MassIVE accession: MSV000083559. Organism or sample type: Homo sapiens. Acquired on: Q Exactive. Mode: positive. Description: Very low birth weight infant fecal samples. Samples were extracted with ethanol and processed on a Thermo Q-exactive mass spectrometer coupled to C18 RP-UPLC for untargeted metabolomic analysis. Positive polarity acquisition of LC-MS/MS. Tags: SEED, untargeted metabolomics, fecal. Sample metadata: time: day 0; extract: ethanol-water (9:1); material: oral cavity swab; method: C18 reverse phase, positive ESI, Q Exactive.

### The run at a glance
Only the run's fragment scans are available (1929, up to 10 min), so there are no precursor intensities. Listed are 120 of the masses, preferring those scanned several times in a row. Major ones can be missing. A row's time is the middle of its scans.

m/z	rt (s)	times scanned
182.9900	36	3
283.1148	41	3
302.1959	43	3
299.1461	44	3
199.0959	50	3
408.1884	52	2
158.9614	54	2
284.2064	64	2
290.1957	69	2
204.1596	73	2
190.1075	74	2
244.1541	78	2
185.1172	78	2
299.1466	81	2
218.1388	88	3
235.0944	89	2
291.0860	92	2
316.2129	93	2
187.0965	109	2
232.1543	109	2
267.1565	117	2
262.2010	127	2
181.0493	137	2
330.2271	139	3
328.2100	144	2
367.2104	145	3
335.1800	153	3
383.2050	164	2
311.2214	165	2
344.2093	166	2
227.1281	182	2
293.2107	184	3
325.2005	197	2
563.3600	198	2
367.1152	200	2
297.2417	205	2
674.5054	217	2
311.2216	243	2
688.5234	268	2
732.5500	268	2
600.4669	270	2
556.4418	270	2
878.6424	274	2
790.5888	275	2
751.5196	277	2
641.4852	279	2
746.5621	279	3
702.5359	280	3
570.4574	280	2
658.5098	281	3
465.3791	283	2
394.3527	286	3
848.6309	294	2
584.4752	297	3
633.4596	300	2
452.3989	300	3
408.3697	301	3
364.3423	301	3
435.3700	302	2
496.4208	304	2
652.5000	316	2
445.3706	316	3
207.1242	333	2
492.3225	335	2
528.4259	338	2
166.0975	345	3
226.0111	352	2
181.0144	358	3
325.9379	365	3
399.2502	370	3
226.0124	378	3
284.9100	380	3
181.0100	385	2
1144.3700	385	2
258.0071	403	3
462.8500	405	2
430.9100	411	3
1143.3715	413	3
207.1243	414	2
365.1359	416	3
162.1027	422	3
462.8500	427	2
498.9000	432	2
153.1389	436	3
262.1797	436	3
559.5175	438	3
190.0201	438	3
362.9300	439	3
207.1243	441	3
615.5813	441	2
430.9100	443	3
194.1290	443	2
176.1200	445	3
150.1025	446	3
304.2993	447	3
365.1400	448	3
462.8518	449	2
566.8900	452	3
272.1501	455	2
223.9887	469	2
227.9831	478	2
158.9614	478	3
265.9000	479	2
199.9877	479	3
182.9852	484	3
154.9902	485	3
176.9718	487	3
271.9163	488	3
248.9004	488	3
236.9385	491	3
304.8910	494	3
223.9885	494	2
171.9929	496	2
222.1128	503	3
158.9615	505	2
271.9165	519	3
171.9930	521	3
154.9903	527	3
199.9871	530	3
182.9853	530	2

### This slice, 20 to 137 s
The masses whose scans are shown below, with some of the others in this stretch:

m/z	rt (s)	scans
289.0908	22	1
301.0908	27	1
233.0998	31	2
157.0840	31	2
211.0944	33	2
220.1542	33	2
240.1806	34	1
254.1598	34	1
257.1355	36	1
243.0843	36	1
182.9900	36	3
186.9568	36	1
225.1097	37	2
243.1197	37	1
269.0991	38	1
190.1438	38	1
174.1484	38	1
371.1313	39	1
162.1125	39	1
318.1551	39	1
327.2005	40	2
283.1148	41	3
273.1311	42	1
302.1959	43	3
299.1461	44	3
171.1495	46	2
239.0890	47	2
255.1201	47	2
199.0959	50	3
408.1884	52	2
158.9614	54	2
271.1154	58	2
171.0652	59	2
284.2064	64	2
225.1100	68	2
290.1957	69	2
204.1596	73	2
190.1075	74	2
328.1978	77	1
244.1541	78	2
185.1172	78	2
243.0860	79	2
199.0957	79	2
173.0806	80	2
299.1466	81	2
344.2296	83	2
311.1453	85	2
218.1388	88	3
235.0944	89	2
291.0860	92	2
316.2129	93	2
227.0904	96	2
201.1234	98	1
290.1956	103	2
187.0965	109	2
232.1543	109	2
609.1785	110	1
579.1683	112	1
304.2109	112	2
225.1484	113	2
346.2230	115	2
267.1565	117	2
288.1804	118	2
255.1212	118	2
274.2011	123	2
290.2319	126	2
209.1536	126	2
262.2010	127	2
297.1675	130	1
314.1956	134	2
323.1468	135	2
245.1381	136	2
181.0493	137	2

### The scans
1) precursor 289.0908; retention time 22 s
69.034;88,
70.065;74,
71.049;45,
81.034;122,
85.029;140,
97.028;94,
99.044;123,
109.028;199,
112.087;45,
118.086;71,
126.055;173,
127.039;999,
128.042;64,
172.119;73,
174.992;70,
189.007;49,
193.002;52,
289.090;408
The ion is C12H17O8+. (p = 1.00).
Peaks: m/z 69.034 C4H5O+ | m/z 71.049 C4H7O+ | m/z 81.034 C5H5O+ | m/z 85.029 C4H5O2+ | m/z 97.028 C5H5O2+ | m/z 99.044 C5H7O2+ | m/z 109.028 C6H5O2+ | m/z 127.039 C6H7O3+ | m/z 289.090 C12H17O8+ precursor

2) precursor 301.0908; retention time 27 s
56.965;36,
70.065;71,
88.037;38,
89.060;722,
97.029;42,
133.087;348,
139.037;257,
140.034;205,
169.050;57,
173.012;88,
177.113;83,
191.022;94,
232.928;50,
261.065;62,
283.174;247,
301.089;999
The ion is C11H18NaO8+. (p = 0.97).
Peaks: m/z 89.060 C4H9O2+ | m/z 97.029 C5H5O2+ | m/z 133.087 C6H13O3+ | m/z 139.037 C5H8NaO3+ | m/z 169.050 C8H9O4+ | m/z 177.113 C8H17O4+ | m/z 301.089 C11H18NaO8+ precursor

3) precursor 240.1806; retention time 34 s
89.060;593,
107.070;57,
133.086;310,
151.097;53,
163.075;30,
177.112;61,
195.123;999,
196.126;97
[M+NH4]+ of C10H22O5, probably 3,6,9,12-Tetraoxatetradecan-1-ol, CCOCCOCCOCCOCCO. (p = 0.73). Class: Organooxygen compounds.
Peaks: m/z 89.060 C4H9O2+ | m/z 107.070 C4H11O3+ (piece *OCCOCCO) | m/z 151.097 C6H15O4+ (piece *OCCOCCOCCO) | m/z 177.112 C8H17O4+ | m/z 195.123 C8H19O5+ (loss of C2H7N)
Candidates for C10H22O5 [M+NH4]+, with the chance of each: 0.73 3,6,9,12-Tetraoxatetradecan-1-ol, CCOCCOCCOCCOCCO | 0.27 other

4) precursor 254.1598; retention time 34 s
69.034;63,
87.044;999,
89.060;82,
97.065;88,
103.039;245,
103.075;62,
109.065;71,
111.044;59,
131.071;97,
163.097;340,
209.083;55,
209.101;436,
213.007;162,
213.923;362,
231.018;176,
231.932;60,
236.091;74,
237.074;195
Ion C10H24NO6+, likely [M+NH4]+ of C10H20O6; structure open. (p = 0.81).
Peaks: m/z 69.034 C4H5O+ | m/z 87.044 C4H7O2+ | m/z 89.060 C4H9O2+ | m/z 97.065 C6H9O+ | m/z 103.039 C4H7O3+ | m/z 103.075 C5H11O2+ | m/z 109.065 C7H9O+ | m/z 111.044 C6H7O2+ | m/z 131.071 C6H11O3+ | m/z 163.097 C7H15O4+ (loss of C3H9NO2) | m/z 209.101 C8H17O6+ (loss of C2H7N)

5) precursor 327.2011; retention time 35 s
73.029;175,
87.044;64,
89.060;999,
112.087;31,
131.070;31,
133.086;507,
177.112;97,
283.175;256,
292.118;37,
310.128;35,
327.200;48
[M+H]+ of C14H30O8; best candidate, uncertain: heptaethylene glycol, OCCOCCOCCOCCOCCOCCOCCO. (p = 0.58).
Peaks: m/z 73.029 C3H5O2+ | m/z 87.044 C4H7O2+ | m/z 89.060 C4H9O2+ | m/z 133.086 C6H13O3+ | m/z 177.112 C8H17O4+ | m/z 283.175 C12H27O7+ (loss of C2H4O) | m/z 327.200 C14H31O8+ precursor
Candidates for C14H30O8 [M+H]+, with the chance of each: 0.58 heptaethylene glycol, OCCOCCOCCOCCOCCOCCOCCO | 0.42 other

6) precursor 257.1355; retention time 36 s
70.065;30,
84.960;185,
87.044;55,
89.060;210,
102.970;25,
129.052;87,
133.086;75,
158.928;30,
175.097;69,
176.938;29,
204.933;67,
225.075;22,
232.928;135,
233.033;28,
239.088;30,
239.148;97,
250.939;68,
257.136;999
By mass alone: 133.086 C6H13O3+, 89.060 C4H9O2+, 87.044 C4H7O2+.

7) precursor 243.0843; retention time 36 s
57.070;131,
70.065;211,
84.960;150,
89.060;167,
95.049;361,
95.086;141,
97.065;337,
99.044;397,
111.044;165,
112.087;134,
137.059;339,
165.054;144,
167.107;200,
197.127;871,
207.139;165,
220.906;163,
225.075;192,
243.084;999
Neutral losses: H2O to 225.075. By mass alone: 89.060 C4H9O2+, 70.065 C4H8N+, 57.070 C4H9+.

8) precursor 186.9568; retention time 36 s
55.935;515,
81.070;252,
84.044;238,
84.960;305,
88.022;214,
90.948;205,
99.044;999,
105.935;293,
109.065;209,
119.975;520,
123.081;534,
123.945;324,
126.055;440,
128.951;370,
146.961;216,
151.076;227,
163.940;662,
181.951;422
Likely inorganic or metal-containing ion. (p = 0.80)

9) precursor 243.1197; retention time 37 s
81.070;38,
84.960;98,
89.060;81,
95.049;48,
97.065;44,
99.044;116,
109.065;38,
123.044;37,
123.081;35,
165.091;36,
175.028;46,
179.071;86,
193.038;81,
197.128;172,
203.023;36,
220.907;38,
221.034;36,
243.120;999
By mass alone: 89.060 C4H9O2+, 81.070 C6H9+.

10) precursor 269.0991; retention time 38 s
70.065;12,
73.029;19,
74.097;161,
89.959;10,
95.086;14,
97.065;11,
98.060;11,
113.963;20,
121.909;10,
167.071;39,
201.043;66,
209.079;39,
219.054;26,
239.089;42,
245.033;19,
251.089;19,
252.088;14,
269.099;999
Tentative composition C11H18NaO6+. This scan alone may not settle the call.

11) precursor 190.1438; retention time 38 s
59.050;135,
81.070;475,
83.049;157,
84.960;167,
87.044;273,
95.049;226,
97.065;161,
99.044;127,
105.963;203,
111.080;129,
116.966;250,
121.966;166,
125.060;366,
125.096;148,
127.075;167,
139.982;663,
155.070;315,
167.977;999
Ion C9H20NO3+, likely [M+NH4]+ of C9H16O3; structure open. Much of the strong signal is not assigned to this ion.

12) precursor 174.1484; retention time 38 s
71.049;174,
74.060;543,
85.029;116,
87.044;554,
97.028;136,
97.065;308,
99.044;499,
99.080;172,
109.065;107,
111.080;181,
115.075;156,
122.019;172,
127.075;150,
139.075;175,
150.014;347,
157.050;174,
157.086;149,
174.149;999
[M+H]+ of C9H19NO2; best candidate, uncertain: CC1(C)CC(O)CC(C)(C)N1O. (p = 0.55).
Peaks: m/z 71.049 C4H7O+ | m/z 74.060 C3H8NO+ | m/z 85.029 C4H5O2+ | m/z 87.044 C4H7O2+ (loss of C5H13N) | m/z 97.065 C6H9O+ | m/z 99.080 C6H11O+ (loss of C3H9NO) | m/z 111.080 C7H11O+ | m/z 115.075 C6H11O2+ (loss of C3H9N) | m/z 174.149 C9H20NO2+ precursor
Candidates for C9H19NO2 [M+H]+, with the chance of each: 0.55 CC1(C)CC(O)CC(C)(C)N1O | 0.03 3,3,7,7-tetramethyloxazepan-5-ol, CC1(C)CC(O)CC(C)(C)ON1 | 0.42 other

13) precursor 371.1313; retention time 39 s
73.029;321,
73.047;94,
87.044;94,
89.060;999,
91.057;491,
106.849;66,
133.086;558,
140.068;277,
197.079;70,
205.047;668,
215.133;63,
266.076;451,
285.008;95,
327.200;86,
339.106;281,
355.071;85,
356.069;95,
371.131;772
Neutral losses: CH4O to 339.106. By mass alone: 133.086 C6H13O3+, 89.060 C4H9O2+, 87.044 C4H7O2+, 73.029 C3H5O2+.

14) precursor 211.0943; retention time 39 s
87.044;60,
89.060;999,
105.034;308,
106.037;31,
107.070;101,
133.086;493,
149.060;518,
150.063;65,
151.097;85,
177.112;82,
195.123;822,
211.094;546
Ion C9H16NaO4+, likely [M+Na]+ of C9H16O4; structure open. This ion alone may not settle the call. (p = 0.78).
Peaks: m/z 87.044 C4H7O2+ | m/z 89.060 C4H9O2+ | m/z 105.034 C7H5O+ | m/z 107.070 C4H11O3+ | m/z 133.086 C6H13O3+ (loss of C3H3NaO) | m/z 151.097 C6H15O4+ (loss of C3HNa) | m/z 211.094 C9H16NaO4+ precursor

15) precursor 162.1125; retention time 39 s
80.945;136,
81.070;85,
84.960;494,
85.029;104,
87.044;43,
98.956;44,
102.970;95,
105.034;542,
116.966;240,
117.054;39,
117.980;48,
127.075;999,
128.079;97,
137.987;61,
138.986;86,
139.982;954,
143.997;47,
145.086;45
Ion C7H16NO3+, likely [M+NH4]+ of C7H12O3; structure open. Much of the strong signal is not assigned to this ion.

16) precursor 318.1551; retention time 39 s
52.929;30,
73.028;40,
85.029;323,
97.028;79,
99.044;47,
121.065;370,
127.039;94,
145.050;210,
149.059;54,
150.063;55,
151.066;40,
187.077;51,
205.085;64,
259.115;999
The ion is C14H24NO7+.

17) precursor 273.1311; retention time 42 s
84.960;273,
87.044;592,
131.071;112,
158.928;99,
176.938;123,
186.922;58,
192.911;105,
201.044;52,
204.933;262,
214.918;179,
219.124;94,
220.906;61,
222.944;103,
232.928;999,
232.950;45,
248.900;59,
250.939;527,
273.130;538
Tentative composition C11H22NaO6+. Much of the strong signal is not assigned to this ion.

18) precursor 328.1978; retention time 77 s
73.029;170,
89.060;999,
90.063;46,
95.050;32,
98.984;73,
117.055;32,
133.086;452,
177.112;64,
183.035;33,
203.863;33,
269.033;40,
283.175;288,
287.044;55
[M+NH4]+ of C13H26O8; a weak lead is O=COCCOCCOCCOCCOCCOCCO or something close to it. (p = 0.52).
Peaks: m/z 73.029 C3H5O2+ | m/z 89.060 C4H9O2+ | m/z 133.086 C6H13O3+ | m/z 177.112 C8H17O4+ | m/z 283.175 C12H27O7+ (loss of CH3NO)
Candidates for C13H26O8 [M+NH4]+, with the chance of each: 0.43 O=COCCOCCOCCOCCOCCOCCO | 0.57 other

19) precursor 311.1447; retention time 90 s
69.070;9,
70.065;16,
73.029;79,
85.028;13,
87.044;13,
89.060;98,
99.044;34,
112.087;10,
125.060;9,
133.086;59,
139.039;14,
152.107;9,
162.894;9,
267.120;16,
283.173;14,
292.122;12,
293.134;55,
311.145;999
Formula C11H22N2O8 ([M+H]+), rings plus double bonds: 2. No structure assigned.
Peaks: m/z 69.070 C5H9+ | m/z 70.065 C4H8N+ | m/z 73.029 C3H5O2+ | m/z 85.028 C4H5O2+ | m/z 87.044 C4H7O2+ | m/z 89.060 C4H9O2+ | m/z 99.044 C5H7O2+ | m/z 125.060 C7H9O2+ | m/z 133.086 C6H13O3+ | m/z 139.039 C7H7O3+ | m/z 152.107 C9H14NO+ | m/z 267.120 C9H19N2O7+ (loss of C2H4O) | m/z 293.134 C11H21N2O7+ (loss of H2O) | m/z 311.145 C11H23N2O8+ precursor

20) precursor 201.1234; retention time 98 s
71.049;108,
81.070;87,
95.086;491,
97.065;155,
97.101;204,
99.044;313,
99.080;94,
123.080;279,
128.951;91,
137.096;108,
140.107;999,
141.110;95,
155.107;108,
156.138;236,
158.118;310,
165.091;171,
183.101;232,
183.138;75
The ion is C9H17N2O3+. (p = 1.00).
Peaks: m/z 71.049 C4H7O+ | m/z 81.070 C6H9+ | m/z 95.086 C7H11+ | m/z 97.065 C6H9O+ | m/z 97.101 C7H13+ | m/z 99.044 C5H7O2+ | m/z 99.080 C6H11O+ | m/z 123.080 C8H11O+ (loss of CH6N2O2) | m/z 140.107 C8H14NO+ (loss of CH3NO2) | m/z 158.118 C8H16NO2+ (loss of HNCO)

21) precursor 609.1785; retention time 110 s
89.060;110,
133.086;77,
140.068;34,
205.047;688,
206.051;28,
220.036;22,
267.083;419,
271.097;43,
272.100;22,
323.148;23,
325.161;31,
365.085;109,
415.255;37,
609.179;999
Ion C26H34NaO15+, likely [M+Na]+ of C26H34O15; structure open. (p = 0.93). Class: Tannins.
Peaks: m/z 89.060 C4H9O2+ | m/z 133.086 C6H13O3+ | m/z 205.047 C9H10NaO4+ | m/z 267.083 C11H16NaO6+ | m/z 271.097 C16H15O4+ | m/z 325.161 C15H26NaO6+ | m/z 609.179 C26H34NaO15+ precursor
Candidates for C26H34O15 [M+Na]+, with the chance of each: 0.22 COc1cc(C(=O)OCC2OC(OC(CO)C(O)c3cc(OC)c(O)c(OC)c3)C(O)C(O)C2O)cc(OC)c1O | 0.15 COc1cc(C(=O)OCC2OC(Oc3c(OC)cc(C(O)C(O)CO)cc3OC)C(O)C(O)C2O)cc(OC)c1O (in silico) | 0.63 other

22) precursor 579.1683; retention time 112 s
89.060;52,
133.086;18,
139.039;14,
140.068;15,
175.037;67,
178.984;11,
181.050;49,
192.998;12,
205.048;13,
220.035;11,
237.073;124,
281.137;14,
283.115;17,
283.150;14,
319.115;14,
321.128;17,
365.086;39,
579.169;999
Ion C25H32NaO14+, likely [M+Na]+ of C25H32O14; structure open. (p = 0.96). Class: Tannins.
Peaks: m/z 89.060 C4H9O2+ | m/z 133.086 C6H13O3+ | m/z 139.039 C7H7O3+ | m/z 175.037 C8H8NaO3+ | m/z 181.050 C9H9O4+ | m/z 192.998 C5H5O8+ | m/z 205.048 C9H10NaO4+ | m/z 237.073 C10H14NaO5+ | m/z 281.137 C13H22NaO5+ | m/z 283.115 C12H20NaO6+ | m/z 283.150 C13H24NaO5+ | m/z 319.115 C15H20NaO6+ | m/z 579.169 C25H32NaO14+ precursor
Candidates for C25H32O14 [M+Na]+, with the chance of each: 0.10 COc1cc(C(O)C(O)CO)ccc1OC1OC(COC(=O)c2cc(OC)c(O)c(OC)c2)C(O)C(O)C1O (in silico) | 0.07 COc1cc(C(=O)OCC2OC(OC34CC5C6(O)CC3(C)OC(O6)C54CO)C(O)C(O)C2O)cc(OC)c1O (in silico) | 0.83 other

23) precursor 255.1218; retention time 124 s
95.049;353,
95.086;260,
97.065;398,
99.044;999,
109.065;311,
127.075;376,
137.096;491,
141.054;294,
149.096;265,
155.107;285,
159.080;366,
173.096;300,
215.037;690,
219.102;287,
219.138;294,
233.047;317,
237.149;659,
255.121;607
Neutral losses: C6H10O4 to 109.065. By mass alone: 95.086 C7H11+.

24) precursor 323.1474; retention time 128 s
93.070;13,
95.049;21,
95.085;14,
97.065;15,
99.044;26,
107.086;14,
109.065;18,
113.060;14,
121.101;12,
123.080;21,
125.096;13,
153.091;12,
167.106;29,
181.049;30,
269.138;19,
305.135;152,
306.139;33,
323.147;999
Ion C15H24NaO6+, likely [M+Na]+ of C15H24O6; structure open. (p = 0.86).
Peaks: m/z 93.070 C7H9+ | m/z 95.049 C6H7O+ | m/z 95.085 C7H11+ | m/z 97.065 C6H9O+ | m/z 99.044 C5H7O2+ | m/z 107.086 C8H11+ | m/z 109.065 C7H9O+ | m/z 113.060 C6H9O2+ | m/z 121.101 C9H13+ | m/z 123.080 C8H11O+ | m/z 125.096 C8H13O+ | m/z 153.091 C9H13O2+ | m/z 167.106 C10H15O2+ | m/z 181.049 C9H9O4+ | m/z 269.138 C14H21O5+ (loss of CH3NaO) | m/z 305.135 C15H22NaO5+ (loss of H2O) | m/z 323.147 C15H24NaO6+ precursor

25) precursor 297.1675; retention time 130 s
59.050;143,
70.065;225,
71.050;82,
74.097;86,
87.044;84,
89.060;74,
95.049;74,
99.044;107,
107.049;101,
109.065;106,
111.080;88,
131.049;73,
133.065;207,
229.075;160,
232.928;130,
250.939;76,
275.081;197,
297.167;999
By mass alone: 89.060 C4H9O2+, 87.044 C4H7O2+, 74.097 C4H12N+, 71.050 C4H7O+, 70.065 C4H8N+, 59.050 C3H7O+.

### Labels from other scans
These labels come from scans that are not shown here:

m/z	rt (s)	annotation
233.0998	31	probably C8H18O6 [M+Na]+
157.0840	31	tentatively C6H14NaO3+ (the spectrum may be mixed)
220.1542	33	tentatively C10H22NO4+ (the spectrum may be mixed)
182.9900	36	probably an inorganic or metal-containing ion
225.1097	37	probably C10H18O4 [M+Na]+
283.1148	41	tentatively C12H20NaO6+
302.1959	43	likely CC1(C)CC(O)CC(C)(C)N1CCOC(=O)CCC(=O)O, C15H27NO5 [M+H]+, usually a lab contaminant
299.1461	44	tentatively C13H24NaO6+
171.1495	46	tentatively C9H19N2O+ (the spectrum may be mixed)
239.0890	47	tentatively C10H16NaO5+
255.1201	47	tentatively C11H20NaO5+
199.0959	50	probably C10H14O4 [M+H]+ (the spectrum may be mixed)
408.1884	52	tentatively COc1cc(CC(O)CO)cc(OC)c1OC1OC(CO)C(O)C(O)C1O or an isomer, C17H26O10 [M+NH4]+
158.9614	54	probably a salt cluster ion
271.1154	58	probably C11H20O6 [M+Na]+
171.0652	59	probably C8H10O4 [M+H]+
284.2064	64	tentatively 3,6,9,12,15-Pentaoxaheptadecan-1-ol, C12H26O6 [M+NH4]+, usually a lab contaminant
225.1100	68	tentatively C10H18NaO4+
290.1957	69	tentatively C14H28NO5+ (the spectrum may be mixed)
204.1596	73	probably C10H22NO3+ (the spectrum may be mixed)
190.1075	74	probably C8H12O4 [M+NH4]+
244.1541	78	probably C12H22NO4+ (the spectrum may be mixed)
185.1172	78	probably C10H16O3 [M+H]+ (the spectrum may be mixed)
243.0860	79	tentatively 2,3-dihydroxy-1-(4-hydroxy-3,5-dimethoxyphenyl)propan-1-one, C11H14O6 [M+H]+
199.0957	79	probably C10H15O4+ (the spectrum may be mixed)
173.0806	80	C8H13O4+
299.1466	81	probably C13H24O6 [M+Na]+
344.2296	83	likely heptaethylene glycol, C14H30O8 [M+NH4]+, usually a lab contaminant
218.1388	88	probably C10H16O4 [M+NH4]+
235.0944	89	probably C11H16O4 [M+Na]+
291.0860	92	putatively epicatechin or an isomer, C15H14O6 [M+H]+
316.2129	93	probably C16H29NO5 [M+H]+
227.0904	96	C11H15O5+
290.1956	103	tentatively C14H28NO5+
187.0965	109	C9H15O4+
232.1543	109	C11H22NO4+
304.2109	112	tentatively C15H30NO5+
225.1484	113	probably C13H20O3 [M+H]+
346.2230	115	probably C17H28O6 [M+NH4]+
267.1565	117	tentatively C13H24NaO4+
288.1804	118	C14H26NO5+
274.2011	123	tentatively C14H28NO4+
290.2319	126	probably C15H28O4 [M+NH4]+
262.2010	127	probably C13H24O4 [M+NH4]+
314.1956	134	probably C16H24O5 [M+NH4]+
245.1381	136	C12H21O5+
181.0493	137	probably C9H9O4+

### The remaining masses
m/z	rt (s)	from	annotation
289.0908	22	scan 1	C12H17O8+
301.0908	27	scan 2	C11H18NaO8+
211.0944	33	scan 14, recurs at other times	probably C9H16O4 [M+Na]+ (perhaps background, or a peak's tail)
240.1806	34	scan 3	likely 3,6,9,12-Tetraoxatetradecan-1-ol, C10H22O5 [M+NH4]+, usually a lab contaminant
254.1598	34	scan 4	probably C10H20O6 [M+NH4]+
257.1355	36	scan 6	unassigned
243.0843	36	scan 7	unassigned
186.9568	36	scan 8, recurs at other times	probably an inorganic or metal-containing ion (perhaps background, or a peak's tail)
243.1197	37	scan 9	unassigned
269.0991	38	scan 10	tentatively C11H18NaO6+
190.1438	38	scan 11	probably C9H16O3 [M+NH4]+ (the spectrum may be mixed)
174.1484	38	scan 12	tentatively CC1(C)CC(O)CC(C)(C)N1O, C9H19NO2 [M+H]+
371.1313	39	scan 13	unassigned
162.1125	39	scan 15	probably C7H12O3 [M+NH4]+ (the spectrum may be mixed)
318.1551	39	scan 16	probably C14H24NO7+
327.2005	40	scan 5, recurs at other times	tentatively heptaethylene glycol, C14H30O8 [M+H]+, usually a lab contaminant (perhaps background, or a peak's tail)
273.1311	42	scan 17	tentatively C11H22NaO6+ (the spectrum may be mixed)
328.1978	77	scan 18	tentatively O=COCCOCCOCCOCCOCCOCCO or an isomer, C13H26O8 [M+NH4]+, usually a lab contaminant
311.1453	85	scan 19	probably C11H22N2O8 [M+H]+
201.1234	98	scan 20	C9H17N2O3+
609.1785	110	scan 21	probably C26H34O15 [M+Na]+
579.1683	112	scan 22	probably C25H32O14 [M+Na]+
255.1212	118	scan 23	unassigned
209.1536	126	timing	probably [M+H-2H2O]+ of the molecule that gives 262.2010 (C13H24O4)
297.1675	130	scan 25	unassigned
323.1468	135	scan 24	probably C15H24O6 [M+Na]+

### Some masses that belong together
- At 127 s, 2 masses probably come from one molecule, C13H24O4: 262.2010 [M+NH4]+ and 209.1536 [M+H-2H2O]+.